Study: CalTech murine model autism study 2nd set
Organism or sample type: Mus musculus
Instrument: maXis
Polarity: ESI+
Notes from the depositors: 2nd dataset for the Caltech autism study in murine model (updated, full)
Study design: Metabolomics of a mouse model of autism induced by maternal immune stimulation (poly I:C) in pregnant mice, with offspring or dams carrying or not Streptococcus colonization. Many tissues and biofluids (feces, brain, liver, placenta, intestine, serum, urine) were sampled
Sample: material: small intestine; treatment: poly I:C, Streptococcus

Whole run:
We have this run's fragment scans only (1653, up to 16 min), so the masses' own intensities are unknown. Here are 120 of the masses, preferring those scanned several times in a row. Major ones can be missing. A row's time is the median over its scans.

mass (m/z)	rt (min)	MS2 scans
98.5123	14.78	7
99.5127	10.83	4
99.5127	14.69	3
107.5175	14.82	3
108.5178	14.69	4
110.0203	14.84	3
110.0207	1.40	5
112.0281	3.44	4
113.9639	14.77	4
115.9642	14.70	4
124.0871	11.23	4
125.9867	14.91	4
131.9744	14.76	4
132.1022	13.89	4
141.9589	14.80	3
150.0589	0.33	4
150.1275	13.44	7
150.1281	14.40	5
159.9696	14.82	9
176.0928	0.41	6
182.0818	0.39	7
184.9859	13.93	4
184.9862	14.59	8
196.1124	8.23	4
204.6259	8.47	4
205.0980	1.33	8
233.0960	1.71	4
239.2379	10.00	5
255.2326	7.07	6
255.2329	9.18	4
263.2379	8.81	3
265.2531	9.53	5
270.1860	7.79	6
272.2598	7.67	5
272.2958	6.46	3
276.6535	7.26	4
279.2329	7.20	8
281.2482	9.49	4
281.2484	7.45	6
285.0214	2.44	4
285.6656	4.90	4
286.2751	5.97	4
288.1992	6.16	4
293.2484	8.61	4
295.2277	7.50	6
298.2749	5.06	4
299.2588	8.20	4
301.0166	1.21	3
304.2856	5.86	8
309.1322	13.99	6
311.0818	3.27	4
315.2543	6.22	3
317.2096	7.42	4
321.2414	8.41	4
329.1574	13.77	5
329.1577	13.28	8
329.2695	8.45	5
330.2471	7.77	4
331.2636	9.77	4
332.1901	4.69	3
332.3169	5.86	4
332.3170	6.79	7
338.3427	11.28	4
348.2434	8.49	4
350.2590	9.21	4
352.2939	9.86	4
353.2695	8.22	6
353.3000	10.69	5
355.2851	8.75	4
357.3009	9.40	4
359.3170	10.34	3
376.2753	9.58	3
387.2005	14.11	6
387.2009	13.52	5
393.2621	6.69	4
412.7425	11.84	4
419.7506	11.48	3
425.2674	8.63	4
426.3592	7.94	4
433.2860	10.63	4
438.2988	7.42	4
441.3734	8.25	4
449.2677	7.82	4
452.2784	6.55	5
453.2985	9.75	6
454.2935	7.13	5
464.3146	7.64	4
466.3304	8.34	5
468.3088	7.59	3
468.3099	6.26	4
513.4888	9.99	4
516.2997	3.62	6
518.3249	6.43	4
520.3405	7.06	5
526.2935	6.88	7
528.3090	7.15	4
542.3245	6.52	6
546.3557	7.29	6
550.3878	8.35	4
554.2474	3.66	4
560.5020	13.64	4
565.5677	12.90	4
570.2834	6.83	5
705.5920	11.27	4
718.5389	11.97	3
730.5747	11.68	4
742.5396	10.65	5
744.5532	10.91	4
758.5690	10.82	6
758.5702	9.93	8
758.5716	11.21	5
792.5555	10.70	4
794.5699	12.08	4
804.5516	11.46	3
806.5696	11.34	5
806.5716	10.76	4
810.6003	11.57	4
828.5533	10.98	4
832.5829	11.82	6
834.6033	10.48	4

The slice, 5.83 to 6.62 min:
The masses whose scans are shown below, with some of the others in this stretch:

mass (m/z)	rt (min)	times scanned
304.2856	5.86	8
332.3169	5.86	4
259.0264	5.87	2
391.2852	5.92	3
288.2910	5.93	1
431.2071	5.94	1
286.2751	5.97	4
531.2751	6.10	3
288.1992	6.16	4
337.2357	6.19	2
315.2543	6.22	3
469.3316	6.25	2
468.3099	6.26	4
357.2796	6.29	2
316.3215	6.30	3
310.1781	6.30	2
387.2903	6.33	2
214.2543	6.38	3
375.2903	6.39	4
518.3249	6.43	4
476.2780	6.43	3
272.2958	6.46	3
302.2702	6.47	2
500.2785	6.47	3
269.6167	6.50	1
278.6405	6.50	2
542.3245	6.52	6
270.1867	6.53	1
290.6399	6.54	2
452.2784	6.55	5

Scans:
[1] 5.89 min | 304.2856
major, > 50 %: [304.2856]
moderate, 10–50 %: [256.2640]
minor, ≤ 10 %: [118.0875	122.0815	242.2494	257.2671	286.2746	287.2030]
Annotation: Tentatively N,N-bis(2-hydroxyethyl)tridecan-1-amine oxide, CCCCCCCCCCCCC[N+]([O-])(CCO)CCO or a related isomer (C17H37NO3, [M+H]+).
Candidates for C17H37NO3 [M+H]+, with the chance of each: N,N-bis(2-hydroxyethyl)tridecan-1-amine oxide, CCCCCCCCCCCCC[N+]([O-])(CCO)CCO (0.40) | not listed (0.60)
Peak assignments: 304.2856 = precursor | 286.2746 = C17H36NO2+ (H2O lost) | 256.2640 = C16H34NO+ (CH4O2 lost) | 242.2494 = C15H32NO+ (C2H6O2 lost) | 122.0815 = C4H12NO3+

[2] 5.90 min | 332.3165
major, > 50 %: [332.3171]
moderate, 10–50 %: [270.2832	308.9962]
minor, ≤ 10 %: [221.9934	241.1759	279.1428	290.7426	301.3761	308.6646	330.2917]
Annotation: Composition C19H42NO3+; not identified further. This scan alone may not settle the call.

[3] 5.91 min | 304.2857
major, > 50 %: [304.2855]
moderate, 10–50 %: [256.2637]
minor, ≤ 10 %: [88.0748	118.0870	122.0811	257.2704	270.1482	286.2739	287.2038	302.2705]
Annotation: Tentatively N,N-bis(2-hydroxyethyl)tridecan-1-amine oxide, CCCCCCCCCCCCC[N+]([O-])(CCO)CCO or a related isomer (C17H37NO3, [M+H]+).
Candidates for C17H37NO3 [M+H]+, with the chance of each: N,N-bis(2-hydroxyethyl)tridecan-1-amine oxide, CCCCCCCCCCCCC[N+]([O-])(CCO)CCO (0.39) | not listed (0.61)
Peak assignments: 304.2855 = precursor | 286.2739 = C17H36NO2+ (H2O lost) | 256.2637 = C16H34NO+ (CH4O2 lost) | 122.0811 = C4H12NO3+ | 118.0870 = C5H12NO2+

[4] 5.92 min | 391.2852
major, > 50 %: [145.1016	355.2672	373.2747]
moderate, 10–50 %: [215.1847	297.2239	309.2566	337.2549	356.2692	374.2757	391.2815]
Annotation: Composition C24H39O4+; not identified further.

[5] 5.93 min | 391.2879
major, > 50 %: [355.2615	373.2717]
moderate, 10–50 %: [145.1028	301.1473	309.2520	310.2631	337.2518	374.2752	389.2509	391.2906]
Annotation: No annotation.

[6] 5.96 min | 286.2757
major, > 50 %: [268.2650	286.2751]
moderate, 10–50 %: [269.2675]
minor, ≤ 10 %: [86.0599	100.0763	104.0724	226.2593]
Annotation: Likely formula C17H35NO2 ([M+H]+, ion C17H36NO2+). This scan alone may not settle the call.
Peak assignments: 286.2751 = precursor | 268.2650 = C17H34NO+ (H2O lost)

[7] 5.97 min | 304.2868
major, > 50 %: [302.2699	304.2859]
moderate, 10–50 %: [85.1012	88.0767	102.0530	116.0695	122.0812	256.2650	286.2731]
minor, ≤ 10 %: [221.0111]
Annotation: Best ion formula, uncertain: C17H38NO3+. This scan alone may not settle the call.

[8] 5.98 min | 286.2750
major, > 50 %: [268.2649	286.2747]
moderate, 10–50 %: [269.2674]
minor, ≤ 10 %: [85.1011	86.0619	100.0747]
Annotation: Likely formula C17H35NO2 ([M+H]+, ion C17H36NO2+). This scan alone may not settle the call.
Peak assignments: 286.2747 = precursor | 268.2649 = C17H34NO+ (H2O lost)

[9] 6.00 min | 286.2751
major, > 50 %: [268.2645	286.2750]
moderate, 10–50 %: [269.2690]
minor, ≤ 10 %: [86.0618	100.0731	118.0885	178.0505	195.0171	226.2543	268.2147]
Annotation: Likely formula C17H35NO2 ([M+H]+, ion C17H36NO2+). This scan alone may not settle the call.
Candidates for C17H35NO2 [M+H]+, with the chance of each: 3-dehydro-15-methylhexadecasphinganine, CC(C)CCCCCCCCCCCC(=O)C(N)CO (0.09) | not listed (0.91)
Peak assignments: 286.2750 = precursor | 268.2645 = C17H34NO+ (H2O lost)

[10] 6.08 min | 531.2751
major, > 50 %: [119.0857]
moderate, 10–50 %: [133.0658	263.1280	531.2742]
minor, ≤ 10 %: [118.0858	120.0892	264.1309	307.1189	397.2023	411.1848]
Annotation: Candidate ion formulas, none certain: C25H43N2O8S+, score 0.18. Fragments with one fitting formula: 119.0857 C9H11+.

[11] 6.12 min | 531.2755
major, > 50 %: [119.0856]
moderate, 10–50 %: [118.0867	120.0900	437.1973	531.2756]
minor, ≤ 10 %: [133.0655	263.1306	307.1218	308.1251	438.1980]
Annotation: Candidate ion formulas, none certain: C25H43N2O8S+, score 0.09. Fragments with one fitting formula: 119.0856 C9H11+, 118.0867 C5H12NO2+.

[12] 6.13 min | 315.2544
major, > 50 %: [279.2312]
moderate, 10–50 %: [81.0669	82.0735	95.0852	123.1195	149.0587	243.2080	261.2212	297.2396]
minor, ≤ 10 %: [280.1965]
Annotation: Composition C18H35O4+; not identified further.

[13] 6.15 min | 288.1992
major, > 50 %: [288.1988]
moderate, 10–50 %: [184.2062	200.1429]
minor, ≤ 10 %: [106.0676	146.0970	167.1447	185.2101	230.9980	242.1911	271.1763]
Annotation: Best ion formula, uncertain: C15H30NO2S+. This scan alone may not settle the call.

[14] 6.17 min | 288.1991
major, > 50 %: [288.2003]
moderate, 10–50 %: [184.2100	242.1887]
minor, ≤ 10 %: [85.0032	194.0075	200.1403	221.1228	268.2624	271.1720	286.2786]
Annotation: Best ion formula, uncertain: C15H30NO2S+.

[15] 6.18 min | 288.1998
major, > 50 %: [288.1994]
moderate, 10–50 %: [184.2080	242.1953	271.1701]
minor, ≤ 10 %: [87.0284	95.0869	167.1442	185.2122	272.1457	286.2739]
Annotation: Best ion formula, uncertain: C15H30NO2S+.

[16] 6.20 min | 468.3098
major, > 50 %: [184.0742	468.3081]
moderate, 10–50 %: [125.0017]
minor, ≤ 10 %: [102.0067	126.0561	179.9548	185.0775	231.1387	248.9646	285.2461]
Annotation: Best ion formula, uncertain: C22H47NO7P+. This scan alone may not settle the call.
Peak assignments: 468.3081 = precursor | 184.0742 = C5H15NO4P+

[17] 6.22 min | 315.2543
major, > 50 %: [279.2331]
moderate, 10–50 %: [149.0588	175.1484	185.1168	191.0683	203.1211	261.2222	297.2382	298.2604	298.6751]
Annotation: Best ion formula, uncertain: C18H35O4+.

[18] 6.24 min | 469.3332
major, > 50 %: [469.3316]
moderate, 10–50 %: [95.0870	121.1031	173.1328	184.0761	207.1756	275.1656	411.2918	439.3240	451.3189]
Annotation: Mass differences fit CH2O to 439.3240. Fragments with one fitting formula: 173.1328 C13H17+.

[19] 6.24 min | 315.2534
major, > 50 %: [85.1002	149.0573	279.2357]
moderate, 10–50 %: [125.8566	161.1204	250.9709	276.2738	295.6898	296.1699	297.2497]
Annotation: Best ion formula, uncertain: C18H35O4+. This scan alone may not settle the call. Some main peaks are unassigned, so the spectrum may be mixed.

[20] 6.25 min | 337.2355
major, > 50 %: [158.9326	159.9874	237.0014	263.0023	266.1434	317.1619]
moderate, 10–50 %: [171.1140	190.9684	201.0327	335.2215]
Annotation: Best ion formula, uncertain: C18H34NaO4+. Another ion of the same compound would help confirm this.

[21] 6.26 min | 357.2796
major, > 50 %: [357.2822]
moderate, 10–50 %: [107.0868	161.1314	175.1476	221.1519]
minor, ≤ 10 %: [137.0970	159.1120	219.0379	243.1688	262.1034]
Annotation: Best ion formula, uncertain: C24H37O2+.

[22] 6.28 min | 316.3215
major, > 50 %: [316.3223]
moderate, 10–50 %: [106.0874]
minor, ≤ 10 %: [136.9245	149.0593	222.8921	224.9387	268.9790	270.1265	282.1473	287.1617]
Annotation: Best ion formula, uncertain: C19H42NO2+.

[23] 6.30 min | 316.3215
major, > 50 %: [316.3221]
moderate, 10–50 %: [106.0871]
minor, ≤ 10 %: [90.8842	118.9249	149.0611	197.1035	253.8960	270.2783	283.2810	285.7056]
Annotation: Best ion formula, uncertain: C19H42NO2+.

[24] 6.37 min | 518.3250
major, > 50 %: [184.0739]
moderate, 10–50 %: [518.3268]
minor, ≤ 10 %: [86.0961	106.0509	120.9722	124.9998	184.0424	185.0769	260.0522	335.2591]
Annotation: Probably LPC 18:3, C26H48NO7P, as [M+H]+.
Peak assignments: 518.3268 = precursor | 335.2591 = C21H35O3+ | 184.0739 = C5H15NO4P+ | 124.9998 = C2H6O4P+ | 106.0509 = C3H8NO3+

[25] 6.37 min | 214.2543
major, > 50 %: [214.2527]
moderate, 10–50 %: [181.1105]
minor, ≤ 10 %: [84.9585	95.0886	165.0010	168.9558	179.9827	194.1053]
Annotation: Best ion formula, uncertain: C14H32N+. This scan alone may not settle the call.

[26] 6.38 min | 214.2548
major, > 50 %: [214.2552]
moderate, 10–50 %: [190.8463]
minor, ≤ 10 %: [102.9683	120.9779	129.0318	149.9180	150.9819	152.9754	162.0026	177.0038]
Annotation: Best ion formula, uncertain: C14H32N+. This scan alone may not settle the call.

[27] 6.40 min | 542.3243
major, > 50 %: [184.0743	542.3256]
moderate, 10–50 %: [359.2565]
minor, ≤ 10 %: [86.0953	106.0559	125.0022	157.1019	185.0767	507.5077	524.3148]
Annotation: Tentatively the lipid LPC 20:5 (C28H48NO7P, [M+H]+). This scan alone may not settle the call.
Peak assignments: 542.3256 = precursor | 184.0743 = C5H15NO4P+ | 157.1019 = C12H13+

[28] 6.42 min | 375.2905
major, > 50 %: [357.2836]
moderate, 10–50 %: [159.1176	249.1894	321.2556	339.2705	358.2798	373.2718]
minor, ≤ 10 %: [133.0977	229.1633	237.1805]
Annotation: Composition C24H39O3+; not identified further.

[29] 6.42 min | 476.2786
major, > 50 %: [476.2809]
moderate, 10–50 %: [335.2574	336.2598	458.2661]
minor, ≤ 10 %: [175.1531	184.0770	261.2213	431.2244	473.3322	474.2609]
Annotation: Best ion formula, uncertain: C23H43NO7P+.
Peak assignments: 476.2809 = precursor | 458.2661 = C23H41NO6P+ (H2O lost) | 335.2574 = C21H35O3+ | 261.2213 = C18H29O+ | 184.0770 = C12H10NO+

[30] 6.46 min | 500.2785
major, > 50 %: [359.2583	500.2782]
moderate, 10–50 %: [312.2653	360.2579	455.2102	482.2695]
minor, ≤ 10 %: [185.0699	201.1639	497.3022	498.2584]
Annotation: Tentatively the lipid LPE 20:5 (C25H42NO7P, [M+H]+).
Peak assignments: 500.2782 = precursor | 482.2695 = C25H41NO6P+ (H2O lost) | 359.2583 = C23H35O3+ | 201.1639 = C15H21+ | 185.0699 = C8H11NO4+•

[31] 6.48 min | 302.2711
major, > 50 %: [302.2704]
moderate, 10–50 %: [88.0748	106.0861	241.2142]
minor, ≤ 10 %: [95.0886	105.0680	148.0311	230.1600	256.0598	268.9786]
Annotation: Best ion formula, uncertain: C17H36NO3+. This scan alone may not settle the call.

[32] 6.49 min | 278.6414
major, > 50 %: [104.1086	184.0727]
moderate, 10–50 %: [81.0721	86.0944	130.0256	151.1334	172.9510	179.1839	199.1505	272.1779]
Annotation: Not annotated.

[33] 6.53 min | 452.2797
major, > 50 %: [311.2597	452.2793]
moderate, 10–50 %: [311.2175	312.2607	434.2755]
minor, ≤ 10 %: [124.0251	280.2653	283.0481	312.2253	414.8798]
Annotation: [M+H]+ of LPE 16:1, C21H42NO7P (rule-based lipid annotation).
Peak assignments: 452.2793 = precursor | 311.2597 = C19H35O3+ | 280.2653 = C18H34NO+

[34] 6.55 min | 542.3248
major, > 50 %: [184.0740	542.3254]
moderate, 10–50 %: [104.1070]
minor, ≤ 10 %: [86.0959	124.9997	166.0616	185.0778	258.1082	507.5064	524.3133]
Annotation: Fragments are those of a lysophosphatidylcholine. Mass fits LPC 20:5, C28H48NO7P, as [M+H]+.
Peak assignments: 542.3254 = precursor | 524.3133 = C28H47NO6P+ (H2O lost) | 184.0740 = C5H15NO4P+ | 124.9997 = C2H6O4P+ | 104.1070 = C5H14NO+ | 86.0959 = C5H12N+

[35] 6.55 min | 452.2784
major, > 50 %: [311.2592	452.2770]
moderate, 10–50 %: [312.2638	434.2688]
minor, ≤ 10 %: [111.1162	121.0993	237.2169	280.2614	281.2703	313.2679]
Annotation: lysophosphatidylethanolamine; LPE 16:1; C21H42NO7P; [M+H]+.
Peak assignments: 452.2770 = precursor | 434.2688 = C21H41NO6P+ (H2O lost) | 311.2592 = C19H35O3+

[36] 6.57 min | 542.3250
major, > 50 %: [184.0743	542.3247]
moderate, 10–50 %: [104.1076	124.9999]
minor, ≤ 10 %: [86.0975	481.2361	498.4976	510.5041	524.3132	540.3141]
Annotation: lysophosphatidylcholine; LPC 20:5; C28H48NO7P; [M+H]+.
Peak assignments: 542.3247 = precursor | 524.3132 = C28H47NO6P+ (H2O lost) | 184.0743 = C5H15NO4P+ | 124.9999 = C2H6O4P+ | 104.1076 = C5H14NO+ | 86.0975 = C5H12N+

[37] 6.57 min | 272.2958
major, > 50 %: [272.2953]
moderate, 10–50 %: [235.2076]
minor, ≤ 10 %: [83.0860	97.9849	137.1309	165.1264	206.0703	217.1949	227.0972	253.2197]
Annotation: Best ion formula, uncertain: C17H38NO+. Possibly formed in the source.

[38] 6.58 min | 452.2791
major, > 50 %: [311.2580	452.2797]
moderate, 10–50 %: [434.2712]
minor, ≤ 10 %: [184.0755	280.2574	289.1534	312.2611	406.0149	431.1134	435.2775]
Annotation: Fragments are those of a lysophosphatidylethanolamine. Mass fits LPE 16:1, C21H42NO7P, as [M+H]+. Double-bond position and branching are not determined.
Peak assignments: 452.2797 = precursor | 311.2580 = C19H35O3+

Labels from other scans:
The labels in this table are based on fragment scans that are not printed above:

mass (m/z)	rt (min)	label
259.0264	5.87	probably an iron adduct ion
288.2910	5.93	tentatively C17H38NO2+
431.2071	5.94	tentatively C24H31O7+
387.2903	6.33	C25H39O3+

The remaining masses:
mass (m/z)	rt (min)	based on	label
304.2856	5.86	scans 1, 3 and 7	tentatively N,N-bis(2-hydroxyethyl)tridecan-1-amine oxide or an isomer, C17H37NO3 [M+H]+, usually a lab contaminant
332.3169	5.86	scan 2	probably C19H42NO3+
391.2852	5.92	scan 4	probably C24H39O4+
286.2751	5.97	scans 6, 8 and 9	probably C17H35NO2 [M+H]+
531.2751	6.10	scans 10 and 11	unknown
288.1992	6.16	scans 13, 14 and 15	tentatively C15H30NO2S+
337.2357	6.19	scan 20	tentatively C18H34NaO4+
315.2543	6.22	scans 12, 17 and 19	probably C18H35O4+
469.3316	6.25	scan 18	unknown
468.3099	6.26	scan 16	tentatively C22H47NO7P+
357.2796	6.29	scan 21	tentatively C24H37O2+
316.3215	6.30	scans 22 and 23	tentatively C19H42NO2+
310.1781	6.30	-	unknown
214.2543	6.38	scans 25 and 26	tentatively C14H32N+
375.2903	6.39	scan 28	probably C24H39O3+
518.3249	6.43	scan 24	likely LPC 18:3, C26H48NO7P [M+H]+
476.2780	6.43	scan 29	tentatively C23H43NO7P+
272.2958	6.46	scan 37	tentatively C17H38NO+
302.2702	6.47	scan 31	tentatively C17H36NO3+
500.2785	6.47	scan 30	tentatively LPE 20:5, C25H42NO7P [M+H]+
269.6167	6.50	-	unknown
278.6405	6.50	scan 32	unknown
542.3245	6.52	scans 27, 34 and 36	LPC 20:5, C28H48NO7P [M+H]+
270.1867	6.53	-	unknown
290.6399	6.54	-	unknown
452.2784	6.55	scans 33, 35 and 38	LPE 16:1, C21H42NO7P [M+H]+